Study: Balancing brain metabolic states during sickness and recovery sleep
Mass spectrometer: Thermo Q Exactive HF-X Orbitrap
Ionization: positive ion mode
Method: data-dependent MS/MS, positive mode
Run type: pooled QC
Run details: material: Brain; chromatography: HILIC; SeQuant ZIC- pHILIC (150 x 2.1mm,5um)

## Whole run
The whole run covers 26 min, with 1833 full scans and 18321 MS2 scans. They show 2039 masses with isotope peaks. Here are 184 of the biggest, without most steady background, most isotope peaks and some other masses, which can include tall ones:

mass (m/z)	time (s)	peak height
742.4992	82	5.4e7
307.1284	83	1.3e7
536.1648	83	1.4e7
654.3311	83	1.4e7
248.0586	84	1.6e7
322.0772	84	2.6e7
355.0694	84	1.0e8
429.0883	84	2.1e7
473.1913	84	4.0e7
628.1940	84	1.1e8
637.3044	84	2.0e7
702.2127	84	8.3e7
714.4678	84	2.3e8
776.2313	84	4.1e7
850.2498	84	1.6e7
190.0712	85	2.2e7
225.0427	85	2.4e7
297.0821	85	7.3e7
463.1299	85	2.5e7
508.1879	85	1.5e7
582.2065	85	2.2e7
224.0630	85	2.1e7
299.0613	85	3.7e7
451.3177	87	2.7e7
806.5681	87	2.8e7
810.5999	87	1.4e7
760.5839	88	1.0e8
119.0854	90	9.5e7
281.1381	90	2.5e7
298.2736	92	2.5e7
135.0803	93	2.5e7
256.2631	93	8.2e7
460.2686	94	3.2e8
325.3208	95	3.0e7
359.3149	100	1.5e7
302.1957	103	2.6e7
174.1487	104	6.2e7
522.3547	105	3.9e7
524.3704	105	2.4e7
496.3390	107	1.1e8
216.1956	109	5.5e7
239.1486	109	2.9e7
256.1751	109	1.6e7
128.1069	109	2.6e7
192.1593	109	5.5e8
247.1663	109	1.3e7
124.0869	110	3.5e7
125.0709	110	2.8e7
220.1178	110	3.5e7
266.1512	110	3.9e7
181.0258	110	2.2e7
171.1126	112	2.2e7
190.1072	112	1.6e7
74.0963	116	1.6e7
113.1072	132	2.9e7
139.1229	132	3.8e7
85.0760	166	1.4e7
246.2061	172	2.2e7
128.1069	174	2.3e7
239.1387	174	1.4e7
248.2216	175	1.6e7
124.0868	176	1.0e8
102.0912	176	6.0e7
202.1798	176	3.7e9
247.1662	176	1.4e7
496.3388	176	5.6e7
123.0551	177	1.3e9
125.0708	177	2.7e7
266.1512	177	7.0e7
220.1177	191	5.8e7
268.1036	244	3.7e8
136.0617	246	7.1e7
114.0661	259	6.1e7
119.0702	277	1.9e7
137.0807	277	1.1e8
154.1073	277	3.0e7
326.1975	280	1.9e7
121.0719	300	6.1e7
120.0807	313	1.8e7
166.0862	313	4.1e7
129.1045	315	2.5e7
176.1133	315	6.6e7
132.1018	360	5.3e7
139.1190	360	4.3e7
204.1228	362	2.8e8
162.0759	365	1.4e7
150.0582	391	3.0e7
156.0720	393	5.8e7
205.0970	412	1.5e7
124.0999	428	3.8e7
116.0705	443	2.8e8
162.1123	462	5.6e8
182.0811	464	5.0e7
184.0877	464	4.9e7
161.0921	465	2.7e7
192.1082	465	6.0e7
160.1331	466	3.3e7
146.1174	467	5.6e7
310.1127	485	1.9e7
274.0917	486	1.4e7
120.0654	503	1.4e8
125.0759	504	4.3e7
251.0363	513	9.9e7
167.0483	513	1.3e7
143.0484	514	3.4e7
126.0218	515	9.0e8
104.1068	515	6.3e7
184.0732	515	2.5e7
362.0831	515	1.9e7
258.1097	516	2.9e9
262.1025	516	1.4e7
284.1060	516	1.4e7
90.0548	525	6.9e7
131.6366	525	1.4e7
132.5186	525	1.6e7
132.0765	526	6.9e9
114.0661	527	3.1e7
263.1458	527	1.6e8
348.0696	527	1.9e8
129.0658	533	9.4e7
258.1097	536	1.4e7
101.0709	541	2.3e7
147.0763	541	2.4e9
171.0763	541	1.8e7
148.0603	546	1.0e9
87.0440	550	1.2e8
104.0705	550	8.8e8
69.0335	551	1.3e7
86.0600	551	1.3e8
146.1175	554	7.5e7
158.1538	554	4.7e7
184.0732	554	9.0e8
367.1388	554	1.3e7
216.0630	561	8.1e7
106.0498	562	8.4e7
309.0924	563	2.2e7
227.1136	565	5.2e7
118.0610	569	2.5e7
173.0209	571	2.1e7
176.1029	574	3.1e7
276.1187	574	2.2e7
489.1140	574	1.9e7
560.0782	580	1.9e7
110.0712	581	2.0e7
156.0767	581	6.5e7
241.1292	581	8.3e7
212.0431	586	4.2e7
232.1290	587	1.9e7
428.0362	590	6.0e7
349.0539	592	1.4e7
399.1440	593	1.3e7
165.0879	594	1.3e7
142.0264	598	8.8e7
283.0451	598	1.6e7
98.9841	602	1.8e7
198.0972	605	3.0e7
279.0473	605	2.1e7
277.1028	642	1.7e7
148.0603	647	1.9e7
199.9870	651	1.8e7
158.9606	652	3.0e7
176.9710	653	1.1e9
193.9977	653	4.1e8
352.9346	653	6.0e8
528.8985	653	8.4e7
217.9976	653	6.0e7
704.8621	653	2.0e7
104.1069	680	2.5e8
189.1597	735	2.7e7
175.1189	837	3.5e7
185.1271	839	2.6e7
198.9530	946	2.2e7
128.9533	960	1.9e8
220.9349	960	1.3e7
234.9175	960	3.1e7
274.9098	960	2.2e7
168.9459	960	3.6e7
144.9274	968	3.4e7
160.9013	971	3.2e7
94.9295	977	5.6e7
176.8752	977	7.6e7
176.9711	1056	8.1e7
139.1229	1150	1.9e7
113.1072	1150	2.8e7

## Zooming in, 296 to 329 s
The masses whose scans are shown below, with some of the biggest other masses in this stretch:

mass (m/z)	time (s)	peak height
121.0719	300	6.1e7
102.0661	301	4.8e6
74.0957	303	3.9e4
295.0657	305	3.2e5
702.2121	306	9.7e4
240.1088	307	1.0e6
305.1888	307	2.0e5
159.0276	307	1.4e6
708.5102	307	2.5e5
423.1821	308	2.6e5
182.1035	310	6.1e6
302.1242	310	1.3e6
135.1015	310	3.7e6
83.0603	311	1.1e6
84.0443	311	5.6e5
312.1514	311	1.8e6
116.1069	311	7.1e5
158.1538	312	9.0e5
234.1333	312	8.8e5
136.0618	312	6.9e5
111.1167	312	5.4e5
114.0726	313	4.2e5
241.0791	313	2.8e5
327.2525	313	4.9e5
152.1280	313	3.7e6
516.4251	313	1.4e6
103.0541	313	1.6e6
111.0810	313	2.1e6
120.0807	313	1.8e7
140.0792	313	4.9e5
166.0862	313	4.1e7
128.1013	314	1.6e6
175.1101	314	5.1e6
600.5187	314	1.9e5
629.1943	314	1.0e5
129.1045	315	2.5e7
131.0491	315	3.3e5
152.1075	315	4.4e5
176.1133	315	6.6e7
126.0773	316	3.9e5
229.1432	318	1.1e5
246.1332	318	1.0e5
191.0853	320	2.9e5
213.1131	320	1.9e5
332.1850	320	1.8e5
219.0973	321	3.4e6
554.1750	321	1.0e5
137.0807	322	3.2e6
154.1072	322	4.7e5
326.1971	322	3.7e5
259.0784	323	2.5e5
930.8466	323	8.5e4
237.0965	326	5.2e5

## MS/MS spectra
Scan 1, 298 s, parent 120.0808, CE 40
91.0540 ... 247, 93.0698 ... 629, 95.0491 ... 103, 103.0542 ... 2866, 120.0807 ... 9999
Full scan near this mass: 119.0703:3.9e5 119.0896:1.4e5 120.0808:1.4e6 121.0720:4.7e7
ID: Peaks explained: 103.0542 C8H7+, 93.0698 C7H9+, 91.0540 C7H7+. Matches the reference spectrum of Phenylethanolamine. Formula C8H11NO, ion [M+H-H2O]+, structure NCC(O)c1ccccc1. Belongs to Organic nitrogen compounds / Organonitrogen compounds.

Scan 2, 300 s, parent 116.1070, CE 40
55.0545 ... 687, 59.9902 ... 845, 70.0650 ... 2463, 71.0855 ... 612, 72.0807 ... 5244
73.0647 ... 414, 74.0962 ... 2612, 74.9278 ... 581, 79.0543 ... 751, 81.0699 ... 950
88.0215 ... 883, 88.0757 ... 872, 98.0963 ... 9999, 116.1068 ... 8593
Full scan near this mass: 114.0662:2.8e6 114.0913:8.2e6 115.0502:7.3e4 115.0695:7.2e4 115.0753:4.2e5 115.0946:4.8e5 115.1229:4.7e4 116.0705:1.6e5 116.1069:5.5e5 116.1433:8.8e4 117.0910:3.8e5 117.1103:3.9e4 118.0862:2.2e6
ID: Peaks explained: 98.0963 C6H12N+, 72.0807 C4H10N+. The ion is C6H14NO+.

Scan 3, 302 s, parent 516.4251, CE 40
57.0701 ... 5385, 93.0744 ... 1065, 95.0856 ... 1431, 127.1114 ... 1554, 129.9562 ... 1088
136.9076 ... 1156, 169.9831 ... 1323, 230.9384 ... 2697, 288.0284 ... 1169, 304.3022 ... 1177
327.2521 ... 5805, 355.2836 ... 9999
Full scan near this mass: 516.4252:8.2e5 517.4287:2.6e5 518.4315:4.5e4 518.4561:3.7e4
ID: Peaks explained: 355.2836 C21H39O4+, 327.2521 C19H35O4+. Ion C29H58NO6+, likely [M+NH4]+ of C29H54O6; structure open. Class: Glycerolipids.

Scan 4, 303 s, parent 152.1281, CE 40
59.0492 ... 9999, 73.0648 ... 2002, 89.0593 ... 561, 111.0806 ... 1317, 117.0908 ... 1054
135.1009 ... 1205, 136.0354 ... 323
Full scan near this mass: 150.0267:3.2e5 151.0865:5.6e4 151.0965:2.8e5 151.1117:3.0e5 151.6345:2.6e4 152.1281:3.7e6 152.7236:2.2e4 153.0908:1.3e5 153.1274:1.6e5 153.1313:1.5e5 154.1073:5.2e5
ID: Assigned ions: 73.0648 C4H9O+, 59.0492 C3H7O+. Ion C6H18NO3+, likely [M+NH4]+ of C6H14O3; structure open. Class: Organooxygen compounds.
Ranked candidates for C6H14O3 [M+NH4]+: 32% 2-(2-Ethoxyethoxy)ethanol, CCOCCOCCO; 3% 3-(3-hydroxypropoxy)propan-1-ol, OCCCOCCCO; 65% other

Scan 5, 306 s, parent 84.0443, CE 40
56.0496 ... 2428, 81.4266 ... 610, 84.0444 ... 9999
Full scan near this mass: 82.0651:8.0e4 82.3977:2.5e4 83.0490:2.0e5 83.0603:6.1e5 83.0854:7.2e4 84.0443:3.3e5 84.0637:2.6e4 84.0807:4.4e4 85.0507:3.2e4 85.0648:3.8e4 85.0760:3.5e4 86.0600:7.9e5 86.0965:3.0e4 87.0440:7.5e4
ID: Mass differences fit CO to 56.0496. The ion is C4H6NO+. This ion alone may not settle the call.

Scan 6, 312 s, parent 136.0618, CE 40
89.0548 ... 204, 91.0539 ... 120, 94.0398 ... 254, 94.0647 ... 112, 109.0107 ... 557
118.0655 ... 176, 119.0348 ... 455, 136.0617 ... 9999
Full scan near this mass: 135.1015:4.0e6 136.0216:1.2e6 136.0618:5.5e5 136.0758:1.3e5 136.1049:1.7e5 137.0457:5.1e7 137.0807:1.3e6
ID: Mass differences fit NH3 to 119.0348. The ion is C5H6N5+. The spectrum may be mixed.

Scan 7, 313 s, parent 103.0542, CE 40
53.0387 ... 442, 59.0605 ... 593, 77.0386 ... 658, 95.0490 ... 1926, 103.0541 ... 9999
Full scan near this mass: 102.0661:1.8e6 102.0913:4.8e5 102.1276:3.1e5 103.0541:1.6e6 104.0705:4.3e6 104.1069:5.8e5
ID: This mass peaks at the same time as that of scan 1, whose fragments include this mass, so it may be a piece formed before the scan. From this scan alone: The ion is C8H7+. A better scan would help confirm this.

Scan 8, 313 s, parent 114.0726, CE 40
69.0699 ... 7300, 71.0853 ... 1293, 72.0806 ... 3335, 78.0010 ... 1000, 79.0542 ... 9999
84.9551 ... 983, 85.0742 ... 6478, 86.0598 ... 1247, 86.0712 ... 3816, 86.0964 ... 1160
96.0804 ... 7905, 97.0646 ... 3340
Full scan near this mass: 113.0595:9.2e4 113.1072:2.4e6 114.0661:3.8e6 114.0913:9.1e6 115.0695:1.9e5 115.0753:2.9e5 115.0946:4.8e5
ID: Formula: undetermined. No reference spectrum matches. The spectrum may be mixed.

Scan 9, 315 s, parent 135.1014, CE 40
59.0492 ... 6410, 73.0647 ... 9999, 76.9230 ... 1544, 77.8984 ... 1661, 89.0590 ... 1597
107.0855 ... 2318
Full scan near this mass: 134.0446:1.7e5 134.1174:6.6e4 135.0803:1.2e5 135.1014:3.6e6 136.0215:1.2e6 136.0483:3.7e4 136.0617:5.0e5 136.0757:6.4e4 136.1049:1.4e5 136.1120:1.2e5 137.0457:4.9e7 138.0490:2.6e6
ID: Mass differences fit C2H6O to 89.0590. Assigned ions: 73.0647 C4H9O+, 59.0492 C3H7O+. Tentatively 2-(2-Ethoxyethoxy)ethanol, CCOCCOCCO or a related isomer (C6H14O3, [M+H]+). Class: Organooxygen compounds.
Ranked candidates for C6H14O3 [M+H]+: 45% 2-(2-Ethoxyethoxy)ethanol, CCOCCOCCO; 55% other

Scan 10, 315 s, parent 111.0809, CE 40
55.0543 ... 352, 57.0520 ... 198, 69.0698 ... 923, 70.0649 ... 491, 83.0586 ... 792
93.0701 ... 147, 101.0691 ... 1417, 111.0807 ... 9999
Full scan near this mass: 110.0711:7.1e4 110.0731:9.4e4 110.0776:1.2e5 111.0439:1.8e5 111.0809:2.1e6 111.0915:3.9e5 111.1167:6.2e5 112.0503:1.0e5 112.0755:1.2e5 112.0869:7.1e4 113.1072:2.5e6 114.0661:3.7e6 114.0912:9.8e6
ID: Mass differences fit H2O to 93.0701, C2H2O to 69.0698. Low-mass fragments fit 93.0701 C7H9+, 70.0649 C4H8N+, 69.0698 C5H9+, 55.0543 C4H7+. Formula: undetermined. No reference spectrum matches.

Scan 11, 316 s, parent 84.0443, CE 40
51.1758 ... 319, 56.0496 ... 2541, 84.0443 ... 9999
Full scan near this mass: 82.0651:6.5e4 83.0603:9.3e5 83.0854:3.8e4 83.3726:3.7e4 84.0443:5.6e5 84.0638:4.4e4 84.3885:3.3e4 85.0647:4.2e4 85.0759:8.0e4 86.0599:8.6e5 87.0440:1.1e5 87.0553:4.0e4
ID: Mass differences fit CO to 56.0496. Ion C4H6NO+, likely [M+H]+ of C4H5NO; structure open. A better scan would help confirm this.

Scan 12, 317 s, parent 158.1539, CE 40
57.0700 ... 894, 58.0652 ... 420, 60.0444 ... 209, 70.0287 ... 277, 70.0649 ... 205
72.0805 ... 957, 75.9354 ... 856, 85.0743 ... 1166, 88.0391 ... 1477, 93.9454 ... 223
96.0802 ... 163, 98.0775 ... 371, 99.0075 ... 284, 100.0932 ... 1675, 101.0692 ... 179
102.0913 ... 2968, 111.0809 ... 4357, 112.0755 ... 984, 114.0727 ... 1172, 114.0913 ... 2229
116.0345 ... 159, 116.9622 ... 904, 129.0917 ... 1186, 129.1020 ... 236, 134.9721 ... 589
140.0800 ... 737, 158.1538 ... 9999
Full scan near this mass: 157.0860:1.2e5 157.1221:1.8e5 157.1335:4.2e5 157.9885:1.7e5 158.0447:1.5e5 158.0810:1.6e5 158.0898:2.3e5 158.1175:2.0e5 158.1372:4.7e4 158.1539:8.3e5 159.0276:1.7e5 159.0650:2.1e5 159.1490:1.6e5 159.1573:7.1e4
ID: Mass differences fit C4H8 to 102.0913. Ion C9H20NO+, likely [M+H]+ of C9H19NO; structure open. The spectrum may be mixed.

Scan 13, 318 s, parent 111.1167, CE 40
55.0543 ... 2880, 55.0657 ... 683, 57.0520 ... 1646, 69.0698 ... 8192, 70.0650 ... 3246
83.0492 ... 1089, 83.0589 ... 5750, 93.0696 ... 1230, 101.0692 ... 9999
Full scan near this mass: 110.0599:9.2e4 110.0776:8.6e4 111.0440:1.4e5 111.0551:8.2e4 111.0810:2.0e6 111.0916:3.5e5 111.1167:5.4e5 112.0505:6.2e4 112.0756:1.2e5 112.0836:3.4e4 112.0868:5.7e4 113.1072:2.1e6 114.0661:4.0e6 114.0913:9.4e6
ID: Mass differences fit C3H6 to 69.0698. Low-mass fragments fit 69.0698 C5H9+, 55.0543 C4H7+. Formula: undetermined. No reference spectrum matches. The spectrum may be mixed.

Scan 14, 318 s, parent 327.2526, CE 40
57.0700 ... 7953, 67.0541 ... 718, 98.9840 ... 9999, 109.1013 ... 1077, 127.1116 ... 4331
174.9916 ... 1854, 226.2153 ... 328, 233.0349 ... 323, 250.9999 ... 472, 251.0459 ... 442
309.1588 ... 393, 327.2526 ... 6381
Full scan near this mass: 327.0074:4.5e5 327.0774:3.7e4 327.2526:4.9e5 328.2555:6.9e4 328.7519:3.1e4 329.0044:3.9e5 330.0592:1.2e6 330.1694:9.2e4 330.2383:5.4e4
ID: The ion is C19H35O4+. Possibly formed in the source.

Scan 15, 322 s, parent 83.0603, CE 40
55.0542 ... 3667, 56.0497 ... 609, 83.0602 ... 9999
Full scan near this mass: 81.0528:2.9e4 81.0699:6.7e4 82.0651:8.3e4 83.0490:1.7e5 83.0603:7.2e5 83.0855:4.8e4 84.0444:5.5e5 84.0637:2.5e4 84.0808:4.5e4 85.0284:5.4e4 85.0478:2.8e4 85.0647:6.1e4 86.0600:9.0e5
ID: Mass differences fit HCN to 56.0497. Ion C4H7N2+, likely [M+H]+ of C4H6N2; structure open.

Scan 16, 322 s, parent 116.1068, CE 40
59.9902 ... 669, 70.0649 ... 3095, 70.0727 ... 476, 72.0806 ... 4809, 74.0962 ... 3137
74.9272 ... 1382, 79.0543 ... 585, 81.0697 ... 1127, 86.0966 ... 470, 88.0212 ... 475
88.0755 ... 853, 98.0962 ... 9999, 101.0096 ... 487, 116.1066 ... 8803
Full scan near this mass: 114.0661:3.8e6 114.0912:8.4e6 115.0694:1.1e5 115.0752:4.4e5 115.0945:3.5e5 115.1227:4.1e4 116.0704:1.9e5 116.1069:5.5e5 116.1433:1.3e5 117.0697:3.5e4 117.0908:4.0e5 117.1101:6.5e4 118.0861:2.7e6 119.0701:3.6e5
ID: Fragment formulas: 98.0962 C6H12N+, 72.0806 C4H10N+. The ion is C6H14NO+.

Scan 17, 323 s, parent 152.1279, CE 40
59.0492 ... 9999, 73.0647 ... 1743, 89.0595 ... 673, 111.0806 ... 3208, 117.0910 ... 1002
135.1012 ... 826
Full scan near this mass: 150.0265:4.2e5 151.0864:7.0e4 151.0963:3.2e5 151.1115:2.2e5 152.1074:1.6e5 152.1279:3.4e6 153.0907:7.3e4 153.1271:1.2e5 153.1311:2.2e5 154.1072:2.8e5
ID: Fragment formulas: 73.0647 C4H9O+, 59.0492 C3H7O+. Ion C6H18NO3+, likely [M+NH4]+ of C6H14O3; structure open. Class: Organooxygen compounds.
Ranked candidates for C6H14O3 [M+NH4]+: 32% 2-(2-Ethoxyethoxy)ethanol, CCOCCOCCO; 3% 3-(3-hydroxypropoxy)propan-1-ol, OCCCOCCCO; 65% other

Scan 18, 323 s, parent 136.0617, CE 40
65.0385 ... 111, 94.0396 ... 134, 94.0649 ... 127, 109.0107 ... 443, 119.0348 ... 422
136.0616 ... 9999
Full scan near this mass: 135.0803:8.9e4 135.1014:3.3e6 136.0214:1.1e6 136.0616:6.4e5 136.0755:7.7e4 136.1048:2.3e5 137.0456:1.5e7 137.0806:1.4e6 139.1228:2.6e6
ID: Mass differences fit NH3 to 119.0348. Assigned product ions: 119.0348 C5H3N4+, 94.0396 C4H4N3+. The ion is C5H6N5+. The spectrum may be mixed.

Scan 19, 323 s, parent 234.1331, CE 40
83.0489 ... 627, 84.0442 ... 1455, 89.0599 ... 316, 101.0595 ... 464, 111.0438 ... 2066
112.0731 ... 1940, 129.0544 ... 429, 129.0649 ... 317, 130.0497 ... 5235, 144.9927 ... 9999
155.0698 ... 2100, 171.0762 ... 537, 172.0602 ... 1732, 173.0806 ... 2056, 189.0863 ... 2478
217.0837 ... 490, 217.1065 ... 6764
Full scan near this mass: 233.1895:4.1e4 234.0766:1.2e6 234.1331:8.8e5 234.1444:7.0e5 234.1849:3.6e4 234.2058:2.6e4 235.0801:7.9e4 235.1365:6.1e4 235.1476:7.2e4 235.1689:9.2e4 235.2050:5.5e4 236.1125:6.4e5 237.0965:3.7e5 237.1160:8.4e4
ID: Mass differences fit NH3 to 217.1065. Fragment formulas: 217.1065 C10H17O5+, 173.0806 C8H13O4+, 172.0602 C7H10NO4+, 155.0698 C8H11O3+, 111.0438 C6H7O2+, 83.0489 C5H7O+. Best ion formula, uncertain: C10H20NO5+. The spectrum may be mixed.

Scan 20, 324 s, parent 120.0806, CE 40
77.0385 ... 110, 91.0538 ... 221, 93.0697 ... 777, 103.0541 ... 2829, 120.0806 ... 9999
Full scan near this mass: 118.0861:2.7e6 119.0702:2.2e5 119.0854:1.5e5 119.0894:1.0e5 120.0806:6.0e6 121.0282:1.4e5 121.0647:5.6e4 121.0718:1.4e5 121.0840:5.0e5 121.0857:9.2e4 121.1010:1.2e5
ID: Fragment formulas: 103.0541 C8H7+, 93.0697 C7H9+. The ion is C8H10N+. Possibly formed in the source.

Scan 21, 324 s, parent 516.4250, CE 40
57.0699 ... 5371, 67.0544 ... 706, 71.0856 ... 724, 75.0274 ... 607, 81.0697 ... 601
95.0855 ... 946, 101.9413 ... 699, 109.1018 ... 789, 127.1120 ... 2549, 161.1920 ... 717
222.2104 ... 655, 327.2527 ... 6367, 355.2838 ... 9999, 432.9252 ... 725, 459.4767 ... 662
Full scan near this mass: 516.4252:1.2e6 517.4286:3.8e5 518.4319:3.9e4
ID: Assigned product ions: 355.2838 C21H39O4+, 327.2527 C19H35O4+, 127.1120 C8H15O+, 109.1018 C8H13+, 95.0855 C7H11+, 57.0699 C4H9+. The ion is C29H58NO6+. Class: Glycerolipids.

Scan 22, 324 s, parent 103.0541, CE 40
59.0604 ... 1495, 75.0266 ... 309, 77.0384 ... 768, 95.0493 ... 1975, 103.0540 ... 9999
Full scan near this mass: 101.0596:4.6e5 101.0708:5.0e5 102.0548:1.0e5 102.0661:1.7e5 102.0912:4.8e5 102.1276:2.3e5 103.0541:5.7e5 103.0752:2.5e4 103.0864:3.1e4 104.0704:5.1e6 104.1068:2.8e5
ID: This mass peaks at the same time as that of scan 1, which has this ion among its fragments, so it may be a piece formed before the scan. Without that clue: Best ion formula, uncertain: C8H7+.

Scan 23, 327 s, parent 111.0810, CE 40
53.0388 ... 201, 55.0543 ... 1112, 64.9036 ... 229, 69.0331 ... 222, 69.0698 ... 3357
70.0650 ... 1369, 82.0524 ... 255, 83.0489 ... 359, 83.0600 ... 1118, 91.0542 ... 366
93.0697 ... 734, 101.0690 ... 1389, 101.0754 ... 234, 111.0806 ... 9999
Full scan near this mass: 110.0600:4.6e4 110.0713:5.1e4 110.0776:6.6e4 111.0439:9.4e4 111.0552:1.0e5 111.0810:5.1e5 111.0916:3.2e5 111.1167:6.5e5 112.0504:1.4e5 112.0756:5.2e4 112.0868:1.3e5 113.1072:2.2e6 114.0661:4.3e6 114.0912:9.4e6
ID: Mass differences fit C2H2O to 69.0698. Low-mass fragments fit 93.0697 C7H9+, 83.0489 C5H7O+, 70.0650 C4H8N+, 69.0698 C5H9+, 55.0543 C4H7+. Formula: undetermined. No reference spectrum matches. The spectrum may be mixed.

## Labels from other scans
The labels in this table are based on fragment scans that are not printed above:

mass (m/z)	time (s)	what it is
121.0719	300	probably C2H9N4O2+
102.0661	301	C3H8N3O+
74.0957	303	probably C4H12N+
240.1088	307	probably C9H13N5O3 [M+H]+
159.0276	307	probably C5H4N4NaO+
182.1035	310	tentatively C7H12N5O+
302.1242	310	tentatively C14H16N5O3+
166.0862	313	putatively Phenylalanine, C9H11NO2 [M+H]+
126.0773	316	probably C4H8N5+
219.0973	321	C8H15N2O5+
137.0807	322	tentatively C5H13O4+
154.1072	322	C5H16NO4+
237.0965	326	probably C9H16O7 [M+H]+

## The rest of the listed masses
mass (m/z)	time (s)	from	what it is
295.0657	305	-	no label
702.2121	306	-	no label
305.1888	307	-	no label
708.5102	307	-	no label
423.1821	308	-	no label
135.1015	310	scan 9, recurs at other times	tentatively 2-(2-Ethoxyethoxy)ethanol or an isomer, C6H14O3 [M+H]+, usually a lab contaminant (perhaps background, or a peak's tail)
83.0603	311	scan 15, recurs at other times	probably C4H6N2 [M+H]+ (perhaps background, or a peak's tail)
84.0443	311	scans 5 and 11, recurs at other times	probably C4H5NO [M+H]+ (perhaps background, or a peak's tail)
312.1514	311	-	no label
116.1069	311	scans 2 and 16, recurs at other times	C6H14NO+ (perhaps background, or a peak's tail)
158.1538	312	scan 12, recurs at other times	probably C9H19NO [M+H]+ (the spectrum may be mixed) (perhaps background, or a peak's tail)
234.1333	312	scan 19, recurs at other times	tentatively C10H20NO5+ (the spectrum may be mixed) (perhaps background, or a peak's tail)
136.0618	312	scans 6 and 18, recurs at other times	probably C5H6N5+ (the spectrum may be mixed) (perhaps background, or a peak's tail)
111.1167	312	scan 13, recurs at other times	no label (perhaps background, or a peak's tail)
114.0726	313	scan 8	no label
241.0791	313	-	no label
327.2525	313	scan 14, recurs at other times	probably C19H35O4+ (perhaps background, or a peak's tail)
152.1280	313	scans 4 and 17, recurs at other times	probably C6H14O3 [M+NH4]+ (perhaps background, or a peak's tail)
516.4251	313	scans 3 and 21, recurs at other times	probably C29H54O6 [M+NH4]+ (perhaps background, or a peak's tail)
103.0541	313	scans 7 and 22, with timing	C8H7+, probably an in-source fragment of the molecule that gives 120.0807 (putatively Phenylethanolamine)
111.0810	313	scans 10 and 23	no label
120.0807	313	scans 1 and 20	putatively Phenylethanolamine, C8H11NO [M+H-H2O]+
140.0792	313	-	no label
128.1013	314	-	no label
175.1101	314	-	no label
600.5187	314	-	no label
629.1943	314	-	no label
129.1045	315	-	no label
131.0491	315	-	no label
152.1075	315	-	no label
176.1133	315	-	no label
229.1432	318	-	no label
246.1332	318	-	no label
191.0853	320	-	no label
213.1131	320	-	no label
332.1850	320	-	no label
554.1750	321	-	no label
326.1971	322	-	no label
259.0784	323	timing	probably [M+Na]+ of the molecule that gives 237.0965 (C9H16O7)
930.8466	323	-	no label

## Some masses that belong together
- At 313 s, 2 masses probably come from one molecule, putatively Phenylethanolamine (C8H11NO): 120.0807 [M+H-H2O]+ and 103.0541 fragment.
- At 326 s, 2 masses probably come from one molecule, C9H16O7: 237.0965 [M+H]+ and 259.0784 [M+Na]+.